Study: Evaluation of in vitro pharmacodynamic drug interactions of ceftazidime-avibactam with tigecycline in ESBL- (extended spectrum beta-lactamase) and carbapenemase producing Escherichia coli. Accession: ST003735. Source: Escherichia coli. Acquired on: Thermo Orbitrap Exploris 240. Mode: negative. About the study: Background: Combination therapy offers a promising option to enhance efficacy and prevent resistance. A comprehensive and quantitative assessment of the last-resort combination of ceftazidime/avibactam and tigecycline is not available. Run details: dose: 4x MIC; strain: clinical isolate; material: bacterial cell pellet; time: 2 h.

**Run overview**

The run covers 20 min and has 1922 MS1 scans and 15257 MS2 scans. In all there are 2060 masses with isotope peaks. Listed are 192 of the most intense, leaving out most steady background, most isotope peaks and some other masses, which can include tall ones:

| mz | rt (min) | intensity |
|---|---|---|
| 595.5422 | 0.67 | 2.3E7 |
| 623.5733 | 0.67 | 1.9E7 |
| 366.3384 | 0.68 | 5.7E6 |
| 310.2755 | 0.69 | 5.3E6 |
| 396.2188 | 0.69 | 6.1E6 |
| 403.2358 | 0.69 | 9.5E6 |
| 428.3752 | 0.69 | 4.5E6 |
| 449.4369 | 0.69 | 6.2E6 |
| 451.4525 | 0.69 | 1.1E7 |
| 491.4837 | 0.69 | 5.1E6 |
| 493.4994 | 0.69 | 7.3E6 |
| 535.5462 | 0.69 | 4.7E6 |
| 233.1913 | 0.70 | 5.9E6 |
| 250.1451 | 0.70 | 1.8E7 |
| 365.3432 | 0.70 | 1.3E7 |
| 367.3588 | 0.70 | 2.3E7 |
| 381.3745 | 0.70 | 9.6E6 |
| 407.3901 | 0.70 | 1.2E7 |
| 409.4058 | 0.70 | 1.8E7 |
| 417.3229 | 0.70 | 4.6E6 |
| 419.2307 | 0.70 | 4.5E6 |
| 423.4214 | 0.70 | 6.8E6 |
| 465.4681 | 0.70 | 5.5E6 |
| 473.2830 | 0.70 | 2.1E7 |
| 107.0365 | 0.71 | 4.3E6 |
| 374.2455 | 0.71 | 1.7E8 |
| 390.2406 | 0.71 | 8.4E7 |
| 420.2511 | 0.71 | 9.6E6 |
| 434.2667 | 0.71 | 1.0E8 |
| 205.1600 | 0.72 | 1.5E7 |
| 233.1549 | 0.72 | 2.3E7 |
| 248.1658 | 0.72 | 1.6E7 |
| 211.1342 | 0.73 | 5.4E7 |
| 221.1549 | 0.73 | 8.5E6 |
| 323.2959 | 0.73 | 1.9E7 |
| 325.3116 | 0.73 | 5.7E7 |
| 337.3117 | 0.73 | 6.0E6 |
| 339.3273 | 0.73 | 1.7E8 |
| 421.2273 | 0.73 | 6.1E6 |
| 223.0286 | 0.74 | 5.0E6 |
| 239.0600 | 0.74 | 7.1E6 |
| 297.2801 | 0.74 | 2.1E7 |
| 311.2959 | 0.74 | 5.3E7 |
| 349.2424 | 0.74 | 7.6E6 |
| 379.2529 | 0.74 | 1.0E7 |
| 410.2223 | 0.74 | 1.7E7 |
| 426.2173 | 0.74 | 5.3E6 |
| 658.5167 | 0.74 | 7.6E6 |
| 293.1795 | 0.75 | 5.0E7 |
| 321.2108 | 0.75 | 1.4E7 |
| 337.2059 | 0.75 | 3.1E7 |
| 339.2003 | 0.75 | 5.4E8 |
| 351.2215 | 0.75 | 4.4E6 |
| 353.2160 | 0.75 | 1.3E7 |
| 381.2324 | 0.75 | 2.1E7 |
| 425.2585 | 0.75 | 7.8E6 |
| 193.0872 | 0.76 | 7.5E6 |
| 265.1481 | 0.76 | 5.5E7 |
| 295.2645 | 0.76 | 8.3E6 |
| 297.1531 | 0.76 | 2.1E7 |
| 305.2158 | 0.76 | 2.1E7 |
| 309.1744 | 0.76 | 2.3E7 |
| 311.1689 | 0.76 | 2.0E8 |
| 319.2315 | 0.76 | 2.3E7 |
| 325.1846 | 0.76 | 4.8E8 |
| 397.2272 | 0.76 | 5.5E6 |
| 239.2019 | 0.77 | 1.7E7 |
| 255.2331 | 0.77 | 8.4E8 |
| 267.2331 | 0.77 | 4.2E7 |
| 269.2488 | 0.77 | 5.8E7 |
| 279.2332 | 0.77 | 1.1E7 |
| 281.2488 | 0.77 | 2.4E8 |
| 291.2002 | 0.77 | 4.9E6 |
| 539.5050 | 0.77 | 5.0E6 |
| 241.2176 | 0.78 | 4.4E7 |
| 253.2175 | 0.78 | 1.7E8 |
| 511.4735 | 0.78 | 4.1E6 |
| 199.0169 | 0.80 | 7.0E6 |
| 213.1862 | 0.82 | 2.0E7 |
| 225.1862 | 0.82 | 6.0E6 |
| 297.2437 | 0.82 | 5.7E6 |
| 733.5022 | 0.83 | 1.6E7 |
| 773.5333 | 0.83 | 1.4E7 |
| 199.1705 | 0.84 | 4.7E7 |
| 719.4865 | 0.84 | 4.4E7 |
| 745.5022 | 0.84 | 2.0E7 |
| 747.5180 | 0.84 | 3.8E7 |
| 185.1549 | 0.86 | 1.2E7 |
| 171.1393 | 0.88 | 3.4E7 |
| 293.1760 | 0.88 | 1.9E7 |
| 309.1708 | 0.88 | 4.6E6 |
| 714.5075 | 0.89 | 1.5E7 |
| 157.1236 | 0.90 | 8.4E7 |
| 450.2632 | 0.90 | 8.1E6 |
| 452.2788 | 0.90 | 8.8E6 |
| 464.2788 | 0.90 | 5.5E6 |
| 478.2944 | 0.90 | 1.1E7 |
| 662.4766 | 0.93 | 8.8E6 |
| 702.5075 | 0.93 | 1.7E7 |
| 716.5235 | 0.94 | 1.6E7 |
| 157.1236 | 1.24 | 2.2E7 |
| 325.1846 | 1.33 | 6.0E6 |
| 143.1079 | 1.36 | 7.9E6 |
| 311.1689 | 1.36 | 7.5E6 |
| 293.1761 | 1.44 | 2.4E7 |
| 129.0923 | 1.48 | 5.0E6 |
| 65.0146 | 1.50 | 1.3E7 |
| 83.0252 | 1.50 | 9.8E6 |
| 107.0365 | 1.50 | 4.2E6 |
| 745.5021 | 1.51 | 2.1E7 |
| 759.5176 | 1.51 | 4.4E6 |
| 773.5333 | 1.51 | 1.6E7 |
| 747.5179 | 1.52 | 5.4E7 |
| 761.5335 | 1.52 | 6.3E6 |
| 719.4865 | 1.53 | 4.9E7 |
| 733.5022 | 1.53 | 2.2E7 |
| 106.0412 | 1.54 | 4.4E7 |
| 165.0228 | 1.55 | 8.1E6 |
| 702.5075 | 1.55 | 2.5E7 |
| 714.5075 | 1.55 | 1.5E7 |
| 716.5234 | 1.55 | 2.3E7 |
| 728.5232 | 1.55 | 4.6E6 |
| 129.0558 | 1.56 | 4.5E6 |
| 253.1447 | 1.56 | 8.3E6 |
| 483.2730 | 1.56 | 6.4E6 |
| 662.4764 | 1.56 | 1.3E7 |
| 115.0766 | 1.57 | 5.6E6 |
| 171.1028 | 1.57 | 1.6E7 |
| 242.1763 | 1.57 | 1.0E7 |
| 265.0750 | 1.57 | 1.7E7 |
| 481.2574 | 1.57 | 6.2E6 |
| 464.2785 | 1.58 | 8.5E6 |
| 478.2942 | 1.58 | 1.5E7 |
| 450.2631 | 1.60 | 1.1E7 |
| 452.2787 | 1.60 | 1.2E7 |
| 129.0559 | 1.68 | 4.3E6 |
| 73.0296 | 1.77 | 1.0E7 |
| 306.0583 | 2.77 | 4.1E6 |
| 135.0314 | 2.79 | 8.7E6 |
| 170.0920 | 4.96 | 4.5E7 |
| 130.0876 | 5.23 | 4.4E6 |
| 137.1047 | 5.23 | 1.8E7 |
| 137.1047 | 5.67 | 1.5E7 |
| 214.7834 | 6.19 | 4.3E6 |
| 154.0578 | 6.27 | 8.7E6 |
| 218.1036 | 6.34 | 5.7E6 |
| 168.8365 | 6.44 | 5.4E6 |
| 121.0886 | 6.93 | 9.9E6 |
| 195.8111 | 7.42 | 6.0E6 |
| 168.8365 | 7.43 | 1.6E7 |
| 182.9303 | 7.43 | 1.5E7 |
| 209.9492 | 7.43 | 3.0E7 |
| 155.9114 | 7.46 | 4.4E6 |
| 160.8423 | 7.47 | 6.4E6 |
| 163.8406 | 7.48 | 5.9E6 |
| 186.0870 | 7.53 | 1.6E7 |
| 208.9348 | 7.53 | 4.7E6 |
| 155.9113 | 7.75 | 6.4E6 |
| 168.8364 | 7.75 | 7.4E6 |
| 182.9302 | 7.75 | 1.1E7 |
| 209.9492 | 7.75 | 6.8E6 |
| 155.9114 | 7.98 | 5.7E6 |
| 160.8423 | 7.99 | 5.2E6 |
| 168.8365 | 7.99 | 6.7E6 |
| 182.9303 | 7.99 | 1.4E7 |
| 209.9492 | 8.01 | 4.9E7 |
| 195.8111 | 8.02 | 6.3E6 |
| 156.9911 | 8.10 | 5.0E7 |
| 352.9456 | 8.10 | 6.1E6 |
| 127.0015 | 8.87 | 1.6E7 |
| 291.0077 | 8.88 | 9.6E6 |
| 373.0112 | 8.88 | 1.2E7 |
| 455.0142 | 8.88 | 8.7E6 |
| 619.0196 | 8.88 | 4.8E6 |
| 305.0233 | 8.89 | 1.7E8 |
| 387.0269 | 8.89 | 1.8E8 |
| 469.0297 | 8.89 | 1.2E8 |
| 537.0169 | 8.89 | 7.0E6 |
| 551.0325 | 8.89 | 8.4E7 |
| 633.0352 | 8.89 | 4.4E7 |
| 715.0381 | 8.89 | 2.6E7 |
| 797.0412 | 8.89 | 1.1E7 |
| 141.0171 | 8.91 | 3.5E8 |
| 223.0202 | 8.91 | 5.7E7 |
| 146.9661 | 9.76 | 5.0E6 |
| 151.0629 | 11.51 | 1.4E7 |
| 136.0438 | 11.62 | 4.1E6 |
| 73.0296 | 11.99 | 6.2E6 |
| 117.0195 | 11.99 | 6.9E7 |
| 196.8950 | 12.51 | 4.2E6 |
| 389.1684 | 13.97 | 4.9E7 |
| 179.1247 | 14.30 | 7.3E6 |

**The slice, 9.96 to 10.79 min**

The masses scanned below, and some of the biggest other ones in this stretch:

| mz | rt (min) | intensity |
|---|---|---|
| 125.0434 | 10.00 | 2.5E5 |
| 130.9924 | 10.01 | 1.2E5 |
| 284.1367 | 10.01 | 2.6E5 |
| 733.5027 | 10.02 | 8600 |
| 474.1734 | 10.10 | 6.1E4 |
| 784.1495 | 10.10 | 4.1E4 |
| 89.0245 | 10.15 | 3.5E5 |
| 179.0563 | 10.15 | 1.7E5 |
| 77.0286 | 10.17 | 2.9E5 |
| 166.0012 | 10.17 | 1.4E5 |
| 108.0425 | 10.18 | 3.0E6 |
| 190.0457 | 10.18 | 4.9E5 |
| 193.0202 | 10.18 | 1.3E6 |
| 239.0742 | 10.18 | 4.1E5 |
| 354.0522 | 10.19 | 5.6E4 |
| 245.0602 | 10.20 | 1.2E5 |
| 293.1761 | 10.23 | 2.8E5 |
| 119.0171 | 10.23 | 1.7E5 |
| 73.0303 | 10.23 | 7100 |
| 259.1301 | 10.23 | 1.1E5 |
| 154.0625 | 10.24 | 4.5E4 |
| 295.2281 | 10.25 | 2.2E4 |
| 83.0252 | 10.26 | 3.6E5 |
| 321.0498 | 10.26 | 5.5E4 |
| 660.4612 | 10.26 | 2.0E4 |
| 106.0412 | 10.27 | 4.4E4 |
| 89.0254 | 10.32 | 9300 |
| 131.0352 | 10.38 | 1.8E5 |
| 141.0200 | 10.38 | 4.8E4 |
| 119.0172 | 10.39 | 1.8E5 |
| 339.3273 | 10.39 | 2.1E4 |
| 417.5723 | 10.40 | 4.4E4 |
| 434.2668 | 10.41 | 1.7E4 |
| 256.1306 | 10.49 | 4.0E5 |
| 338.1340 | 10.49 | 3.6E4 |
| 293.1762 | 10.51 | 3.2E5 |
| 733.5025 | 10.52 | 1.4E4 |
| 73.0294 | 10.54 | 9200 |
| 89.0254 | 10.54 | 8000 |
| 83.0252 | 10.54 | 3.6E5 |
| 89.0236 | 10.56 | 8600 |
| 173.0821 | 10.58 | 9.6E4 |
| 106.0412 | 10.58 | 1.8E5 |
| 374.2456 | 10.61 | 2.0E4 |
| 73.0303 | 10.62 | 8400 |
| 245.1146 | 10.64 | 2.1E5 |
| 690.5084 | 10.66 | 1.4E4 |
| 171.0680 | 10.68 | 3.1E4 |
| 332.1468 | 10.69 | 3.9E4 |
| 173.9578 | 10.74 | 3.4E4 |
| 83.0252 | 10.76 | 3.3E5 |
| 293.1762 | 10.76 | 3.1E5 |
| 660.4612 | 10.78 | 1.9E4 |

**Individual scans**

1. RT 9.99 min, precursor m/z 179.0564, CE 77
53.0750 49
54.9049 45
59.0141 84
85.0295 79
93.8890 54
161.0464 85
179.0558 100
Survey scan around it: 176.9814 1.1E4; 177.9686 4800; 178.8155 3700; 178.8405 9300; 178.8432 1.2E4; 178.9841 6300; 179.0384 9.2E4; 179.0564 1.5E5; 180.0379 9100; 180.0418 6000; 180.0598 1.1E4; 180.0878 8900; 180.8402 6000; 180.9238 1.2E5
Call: Ion formula C6H11O6-; adduct and structure open.
Assigned peaks: 59.0141 = C2H3O2-; 85.0295 = C4H5O2- loss of C2H6O4; 161.0464 = C6H9O5- loss of H2O; 179.0558 = C6H11O6- precursor

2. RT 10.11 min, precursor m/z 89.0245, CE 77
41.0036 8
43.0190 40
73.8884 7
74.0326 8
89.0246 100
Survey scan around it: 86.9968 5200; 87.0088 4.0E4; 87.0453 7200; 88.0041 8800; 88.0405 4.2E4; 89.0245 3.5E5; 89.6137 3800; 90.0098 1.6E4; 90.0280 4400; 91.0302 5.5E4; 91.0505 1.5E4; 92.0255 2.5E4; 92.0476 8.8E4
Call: Ion formula C3H5O3-; adduct and structure open.
Assigned peaks: 41.0036 = C2HO- loss of CH4O2; 43.0190 = C2H3O- loss of CH2O2; 89.0246 = C3H5O3- precursor

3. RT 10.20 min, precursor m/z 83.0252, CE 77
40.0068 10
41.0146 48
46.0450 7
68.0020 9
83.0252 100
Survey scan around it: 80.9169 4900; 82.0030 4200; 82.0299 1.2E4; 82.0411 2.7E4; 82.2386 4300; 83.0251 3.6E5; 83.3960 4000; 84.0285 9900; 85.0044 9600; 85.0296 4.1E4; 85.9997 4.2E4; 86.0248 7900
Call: Ion C3H3N2O-, likely [M-H]- of C3H4N2O; structure open.
Assigned peaks: 68.0020 = C2N2O-•; 83.0252 = C3H3N2O- precursor
Structure candidates for C3H4N2O [M-H]-, most likely first: N-cyanoacetamide, CC(=O)NC#N: 0.43; other: 0.57

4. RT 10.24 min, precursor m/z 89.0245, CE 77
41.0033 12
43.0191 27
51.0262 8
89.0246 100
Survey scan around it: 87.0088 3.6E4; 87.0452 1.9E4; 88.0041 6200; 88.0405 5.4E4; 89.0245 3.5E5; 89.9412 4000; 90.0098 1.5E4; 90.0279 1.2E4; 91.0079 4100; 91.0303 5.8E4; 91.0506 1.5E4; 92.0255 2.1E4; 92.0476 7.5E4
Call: Ion formula C3H5O3-; adduct and structure open. Class: Hydroxy acids and derivatives.
Assigned peaks: 41.0033 = C2HO- loss of CH4O2; 43.0191 = C2H3O- loss of CH2O2; 89.0246 = C3H5O3- precursor

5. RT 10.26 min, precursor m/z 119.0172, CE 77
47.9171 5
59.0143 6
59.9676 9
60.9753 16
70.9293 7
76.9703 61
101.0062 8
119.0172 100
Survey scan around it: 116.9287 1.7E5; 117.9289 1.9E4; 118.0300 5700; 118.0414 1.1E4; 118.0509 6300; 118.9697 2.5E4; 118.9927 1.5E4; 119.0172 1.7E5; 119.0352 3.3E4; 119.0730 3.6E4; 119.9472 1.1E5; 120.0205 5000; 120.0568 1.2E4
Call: Tentative composition C4H7O2S-. Class: Sulfonyls.
Assigned peaks: 59.0143 = C2H3O2- loss of C2H4S; 60.9753 = CHOS- loss of C3H6O; 76.9703 = CHO2S- loss of C3H6; 101.0062 = C4H5OS- loss of H2O; 119.0172 = C4H7O2S- precursor

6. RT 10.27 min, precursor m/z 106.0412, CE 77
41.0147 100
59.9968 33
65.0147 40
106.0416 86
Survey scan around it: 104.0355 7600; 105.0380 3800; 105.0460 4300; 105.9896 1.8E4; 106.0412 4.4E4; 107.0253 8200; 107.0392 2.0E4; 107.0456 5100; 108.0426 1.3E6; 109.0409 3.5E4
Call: Ion formula C5H4N3-; adduct and structure open.
Assigned peaks: 65.0147 = C3HN2- loss of C2H3N; 106.0416 = C5H4N3- precursor

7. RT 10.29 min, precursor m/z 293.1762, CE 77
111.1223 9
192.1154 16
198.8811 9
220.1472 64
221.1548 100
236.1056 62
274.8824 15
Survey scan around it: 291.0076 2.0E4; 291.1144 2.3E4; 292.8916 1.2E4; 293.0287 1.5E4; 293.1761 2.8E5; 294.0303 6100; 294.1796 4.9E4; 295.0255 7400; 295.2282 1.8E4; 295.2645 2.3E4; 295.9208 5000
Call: Level 4: C17H25O4-.
Assigned peaks: 192.1154 = C12H16O2-•; 220.1472 = C14H20O2-•; 221.1548 = C14H21O2- loss of C3H4O2; 236.1056 = C13H16O4-•

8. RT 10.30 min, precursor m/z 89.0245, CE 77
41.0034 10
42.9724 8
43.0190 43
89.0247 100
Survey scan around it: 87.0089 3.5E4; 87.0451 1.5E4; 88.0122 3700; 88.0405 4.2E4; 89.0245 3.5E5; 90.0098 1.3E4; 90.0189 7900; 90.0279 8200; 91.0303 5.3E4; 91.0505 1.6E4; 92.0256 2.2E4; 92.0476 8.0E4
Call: Ion formula C3H5O3-; adduct and structure open.
Assigned peaks: 41.0034 = C2HO- loss of CH4O2; 43.0190 = C2H3O- loss of CH2O2; 89.0247 = C3H5O3- precursor

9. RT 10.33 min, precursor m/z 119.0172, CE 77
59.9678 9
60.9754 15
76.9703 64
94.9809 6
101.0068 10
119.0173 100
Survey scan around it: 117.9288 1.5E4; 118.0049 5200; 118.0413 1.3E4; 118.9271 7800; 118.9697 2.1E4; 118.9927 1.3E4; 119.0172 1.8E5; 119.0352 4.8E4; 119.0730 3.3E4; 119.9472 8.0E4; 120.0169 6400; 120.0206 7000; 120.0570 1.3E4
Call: Tentative composition C4H7O2S-. Class: Sulfonyls.
Assigned peaks: 60.9754 = CHOS- loss of C3H6O; 76.9703 = CHO2S- loss of C3H6; 101.0068 = C4H5OS- loss of H2O; 119.0173 = C4H7O2S- precursor

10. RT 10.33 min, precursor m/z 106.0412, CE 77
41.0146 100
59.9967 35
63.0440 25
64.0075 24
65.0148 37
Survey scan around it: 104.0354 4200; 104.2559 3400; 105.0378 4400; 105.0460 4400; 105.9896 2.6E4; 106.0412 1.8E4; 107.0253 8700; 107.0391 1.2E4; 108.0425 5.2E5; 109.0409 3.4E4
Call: Ion formula C5H4N3-; adduct and structure open.
Assigned peaks: 64.0075 = C3N2-•; 65.0148 = C3HN2- loss of C2H3N

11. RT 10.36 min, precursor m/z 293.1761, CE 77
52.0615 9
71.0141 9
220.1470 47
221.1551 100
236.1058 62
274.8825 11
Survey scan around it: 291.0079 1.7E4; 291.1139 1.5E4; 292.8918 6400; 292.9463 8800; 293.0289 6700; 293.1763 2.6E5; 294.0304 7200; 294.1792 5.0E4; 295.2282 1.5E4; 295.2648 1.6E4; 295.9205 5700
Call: Precursor ion composition C17H25O4-; no structure assigned.
Assigned peaks: 71.0141 = C3H3O2-; 220.1470 = C14H20O2-•; 221.1551 = C14H21O2- loss of C3H4O2; 236.1058 = C13H16O4-•

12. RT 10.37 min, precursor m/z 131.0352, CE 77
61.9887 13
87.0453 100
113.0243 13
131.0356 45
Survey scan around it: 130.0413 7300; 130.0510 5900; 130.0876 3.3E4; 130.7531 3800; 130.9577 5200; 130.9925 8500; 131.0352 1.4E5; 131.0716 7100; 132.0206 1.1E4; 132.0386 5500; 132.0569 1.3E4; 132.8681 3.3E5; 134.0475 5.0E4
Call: Ion formula C5H7O4-; adduct and structure open. Class: Fatty Acyls.
Assigned peaks: 87.0453 = C4H7O2- loss of CO2; 113.0243 = C5H5O3- loss of H2O; 131.0356 = C5H7O4- precursor

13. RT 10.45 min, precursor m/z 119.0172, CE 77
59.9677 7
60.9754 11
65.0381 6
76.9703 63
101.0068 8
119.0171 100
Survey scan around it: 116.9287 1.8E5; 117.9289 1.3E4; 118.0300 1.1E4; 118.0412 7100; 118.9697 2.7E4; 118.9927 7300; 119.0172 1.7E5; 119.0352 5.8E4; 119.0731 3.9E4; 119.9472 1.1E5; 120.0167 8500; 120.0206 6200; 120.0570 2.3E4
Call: Tentative composition C4H7O2S-.
Assigned peaks: 60.9754 = CHOS- loss of C3H6O; 76.9703 = CHO2S- loss of C3H6; 101.0068 = C4H5OS- loss of H2O; 119.0171 = C4H7O2S- precursor

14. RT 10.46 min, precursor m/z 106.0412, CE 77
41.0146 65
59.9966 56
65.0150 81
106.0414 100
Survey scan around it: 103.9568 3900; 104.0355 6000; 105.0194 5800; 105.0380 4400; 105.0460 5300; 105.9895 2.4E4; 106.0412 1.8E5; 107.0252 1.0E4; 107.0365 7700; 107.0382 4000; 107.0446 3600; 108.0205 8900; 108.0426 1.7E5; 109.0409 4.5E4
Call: Ion formula C5H4N3-; adduct and structure open.
Assigned peaks: 65.0150 = C3HN2- loss of C2H3N; 106.0414 = C5H4N3- precursor

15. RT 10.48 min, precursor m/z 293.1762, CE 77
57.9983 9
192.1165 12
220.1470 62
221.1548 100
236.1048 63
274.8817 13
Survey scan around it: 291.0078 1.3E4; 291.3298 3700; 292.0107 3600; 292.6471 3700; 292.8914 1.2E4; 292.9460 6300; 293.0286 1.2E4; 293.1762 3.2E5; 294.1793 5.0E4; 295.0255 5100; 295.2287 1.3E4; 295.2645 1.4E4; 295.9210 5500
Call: Precursor ion composition C17H25O4-; no structure assigned.
Assigned peaks: 192.1165 = C12H16O2-•; 220.1470 = C14H20O2-•; 221.1548 = C14H21O2- loss of C3H4O2; 236.1048 = C13H16O4-•

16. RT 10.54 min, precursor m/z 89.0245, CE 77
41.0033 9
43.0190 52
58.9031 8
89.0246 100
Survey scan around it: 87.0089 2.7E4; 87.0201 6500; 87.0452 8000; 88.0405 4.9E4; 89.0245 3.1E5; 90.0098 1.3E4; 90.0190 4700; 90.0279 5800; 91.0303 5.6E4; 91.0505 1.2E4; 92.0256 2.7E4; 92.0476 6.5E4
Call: Ion formula C3H5O3-; adduct and structure open.
Assigned peaks: 41.0033 = C2HO- loss of CH4O2; 43.0190 = C2H3O- loss of CH2O2; 89.0246 = C3H5O3- precursor

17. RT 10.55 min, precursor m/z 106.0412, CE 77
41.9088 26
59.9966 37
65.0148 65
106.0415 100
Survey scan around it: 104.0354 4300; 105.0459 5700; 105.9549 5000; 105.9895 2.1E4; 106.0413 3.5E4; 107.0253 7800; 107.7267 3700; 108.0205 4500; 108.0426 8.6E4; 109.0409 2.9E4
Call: Ion formula C5H4N3-; adduct and structure open.
Assigned peaks: 65.0148 = C3HN2- loss of C2H3N; 106.0415 = C5H4N3- precursor

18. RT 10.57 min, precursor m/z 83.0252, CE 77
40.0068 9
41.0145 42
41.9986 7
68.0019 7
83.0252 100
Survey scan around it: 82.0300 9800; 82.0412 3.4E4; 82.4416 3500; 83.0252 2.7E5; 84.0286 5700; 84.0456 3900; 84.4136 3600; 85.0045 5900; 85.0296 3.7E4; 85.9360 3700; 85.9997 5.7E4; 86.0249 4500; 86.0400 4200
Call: Ion C3H3N2O-, likely [M-H]- of C3H4N2O; structure open.
Assigned peaks: 41.9986 = CNO- loss of C2H3N; 68.0019 = C2N2O-•; 83.0252 = C3H3N2O- precursor
Structure candidates for C3H4N2O [M-H]-, most likely first: N-cyanoacetamide, CC(=O)NC#N: 0.43; other: 0.57

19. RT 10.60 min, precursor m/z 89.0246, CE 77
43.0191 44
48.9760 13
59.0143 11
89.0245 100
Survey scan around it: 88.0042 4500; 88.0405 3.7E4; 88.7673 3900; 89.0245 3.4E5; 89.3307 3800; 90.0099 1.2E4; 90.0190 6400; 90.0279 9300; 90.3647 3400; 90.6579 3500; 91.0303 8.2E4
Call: Ion formula C3H5O3-; adduct and structure open.
Assigned peaks: 43.0191 = C2H3O- loss of CH2O2; 59.0143 = C2H3O2- loss of CH2O; 89.0245 = C3H5O3- precursor

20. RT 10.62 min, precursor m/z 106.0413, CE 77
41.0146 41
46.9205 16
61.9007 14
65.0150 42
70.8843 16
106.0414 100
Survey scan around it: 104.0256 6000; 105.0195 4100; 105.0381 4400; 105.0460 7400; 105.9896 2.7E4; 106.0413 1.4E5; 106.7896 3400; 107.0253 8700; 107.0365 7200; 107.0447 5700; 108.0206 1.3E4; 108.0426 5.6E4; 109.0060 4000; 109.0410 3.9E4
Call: Ion formula C5H4N3-; adduct and structure open.
Assigned peaks: 65.0150 = C3HN2- loss of C2H3N; 106.0414 = C5H4N3- precursor

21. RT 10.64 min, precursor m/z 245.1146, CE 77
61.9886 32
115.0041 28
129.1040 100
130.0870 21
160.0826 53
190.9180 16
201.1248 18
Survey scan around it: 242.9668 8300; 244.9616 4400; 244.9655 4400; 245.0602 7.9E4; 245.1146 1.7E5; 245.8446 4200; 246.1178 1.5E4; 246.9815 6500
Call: Ion formula C10H17N2O5-; adduct and structure open.
Assigned peaks: 115.0041 = C4H3O4-; 129.1040 = C6H13N2O-; 130.0870 = C6H12NO2-; 201.1248 = C9H17N2O3- loss of CO2

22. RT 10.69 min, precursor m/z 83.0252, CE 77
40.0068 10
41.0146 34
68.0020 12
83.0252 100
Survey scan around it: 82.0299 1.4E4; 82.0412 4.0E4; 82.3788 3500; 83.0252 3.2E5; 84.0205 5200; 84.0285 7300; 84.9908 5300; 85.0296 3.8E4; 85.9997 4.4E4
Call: Ion C3H3N2O-, likely [M-H]- of C3H4N2O; structure open.
Assigned peaks: 68.0020 = C2N2O-•; 83.0252 = C3H3N2O- precursor
Structure candidates for C3H4N2O [M-H]-, most likely first: N-cyanoacetamide, CC(=O)NC#N: 0.43; other: 0.57

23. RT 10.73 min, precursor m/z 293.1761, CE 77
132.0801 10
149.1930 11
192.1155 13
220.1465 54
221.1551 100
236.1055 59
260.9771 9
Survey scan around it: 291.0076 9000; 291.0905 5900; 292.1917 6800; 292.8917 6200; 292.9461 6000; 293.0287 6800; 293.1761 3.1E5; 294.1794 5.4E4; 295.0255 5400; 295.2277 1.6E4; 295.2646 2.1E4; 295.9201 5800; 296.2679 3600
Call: The ion is best explained as C17H25O4-.
Assigned peaks: 192.1155 = C12H16O2-•; 220.1465 = C14H20O2-•; 221.1551 = C14H21O2- loss of C3H4O2; 236.1055 = C13H16O4-•

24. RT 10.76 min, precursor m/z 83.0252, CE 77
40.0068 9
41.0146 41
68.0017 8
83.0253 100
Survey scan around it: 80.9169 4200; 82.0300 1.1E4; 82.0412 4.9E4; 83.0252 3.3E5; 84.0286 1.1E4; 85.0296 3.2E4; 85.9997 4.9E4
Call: Ion C3H3N2O-, likely [M-H]- of C3H4N2O; structure open.
Assigned peaks: 68.0017 = C2N2O-•; 83.0253 = C3H3N2O- precursor
Structure candidates for C3H4N2O [M-H]-, most likely first: N-cyanoacetamide, CC(=O)NC#N: 0.43; other: 0.57

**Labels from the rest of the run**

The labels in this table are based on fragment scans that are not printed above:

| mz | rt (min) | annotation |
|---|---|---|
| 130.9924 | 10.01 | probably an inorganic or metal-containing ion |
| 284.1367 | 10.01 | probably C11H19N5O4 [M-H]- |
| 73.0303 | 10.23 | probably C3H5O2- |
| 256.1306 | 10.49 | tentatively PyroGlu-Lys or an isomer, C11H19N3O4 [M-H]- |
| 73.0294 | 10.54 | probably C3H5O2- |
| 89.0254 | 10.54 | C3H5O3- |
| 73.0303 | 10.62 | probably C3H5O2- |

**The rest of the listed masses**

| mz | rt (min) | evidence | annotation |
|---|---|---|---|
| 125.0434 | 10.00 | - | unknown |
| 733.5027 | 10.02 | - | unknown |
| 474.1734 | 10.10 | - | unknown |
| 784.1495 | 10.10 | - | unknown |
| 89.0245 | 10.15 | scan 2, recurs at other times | C3H5O3- (perhaps background, or a peak's tail) |
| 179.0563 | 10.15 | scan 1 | C6H11O6- |
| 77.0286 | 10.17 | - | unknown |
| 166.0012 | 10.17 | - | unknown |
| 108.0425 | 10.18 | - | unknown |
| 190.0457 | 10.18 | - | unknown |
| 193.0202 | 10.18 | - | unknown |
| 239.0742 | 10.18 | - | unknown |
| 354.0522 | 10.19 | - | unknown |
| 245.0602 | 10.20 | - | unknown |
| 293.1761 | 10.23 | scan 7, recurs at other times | C17H25O4- (perhaps background, or a peak's tail) |
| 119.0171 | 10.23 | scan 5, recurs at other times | tentatively C4H7O2S- (perhaps background, or a peak's tail) |
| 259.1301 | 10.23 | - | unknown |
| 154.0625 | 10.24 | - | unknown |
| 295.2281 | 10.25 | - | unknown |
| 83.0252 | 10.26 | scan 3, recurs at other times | probably C3H4N2O [M-H]- (perhaps background, or a peak's tail) |
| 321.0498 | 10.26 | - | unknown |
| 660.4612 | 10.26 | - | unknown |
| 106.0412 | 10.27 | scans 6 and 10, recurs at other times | C5H4N3- (perhaps background, or a peak's tail) |
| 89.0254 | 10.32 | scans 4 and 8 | C3H5O3- |
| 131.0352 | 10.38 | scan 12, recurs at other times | C5H7O4- (perhaps background, or a peak's tail) |
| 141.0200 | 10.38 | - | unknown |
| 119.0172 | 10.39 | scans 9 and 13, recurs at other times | tentatively C4H7O2S- (perhaps background, or a peak's tail) |
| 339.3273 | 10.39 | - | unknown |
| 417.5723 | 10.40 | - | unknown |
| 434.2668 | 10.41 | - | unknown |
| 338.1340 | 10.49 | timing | probably [M-H+CH3COONa]- of the molecule that gives 256.1306 (tentatively PyroGlu-Lys or an isomer) |
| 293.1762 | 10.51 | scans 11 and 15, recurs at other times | C17H25O4- (perhaps background, or a peak's tail) |
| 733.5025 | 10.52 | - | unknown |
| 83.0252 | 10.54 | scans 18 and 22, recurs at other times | probably C3H4N2O [M-H]- (perhaps background, or a peak's tail) |
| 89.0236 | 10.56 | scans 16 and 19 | C3H5O3- |
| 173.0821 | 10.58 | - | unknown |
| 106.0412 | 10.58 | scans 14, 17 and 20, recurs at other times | C5H4N3- (perhaps background, or a peak's tail) |
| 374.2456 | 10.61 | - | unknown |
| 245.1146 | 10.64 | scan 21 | C10H17N2O5- |
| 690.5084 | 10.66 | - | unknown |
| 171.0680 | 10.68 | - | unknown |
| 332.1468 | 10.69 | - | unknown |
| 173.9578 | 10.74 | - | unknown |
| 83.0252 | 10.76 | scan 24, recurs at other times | probably C3H4N2O [M-H]- (perhaps background, or a peak's tail) |
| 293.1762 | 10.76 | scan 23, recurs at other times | C17H25O4- (perhaps background, or a peak's tail) |
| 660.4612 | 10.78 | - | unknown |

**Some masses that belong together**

- At 10.49 min, 2 masses probably come from one molecule, tentatively PyroGlu-Lys or an isomer (C11H19N3O4): 256.1306 [M-H]- and 338.1340 [M-H+CH3COONa]-.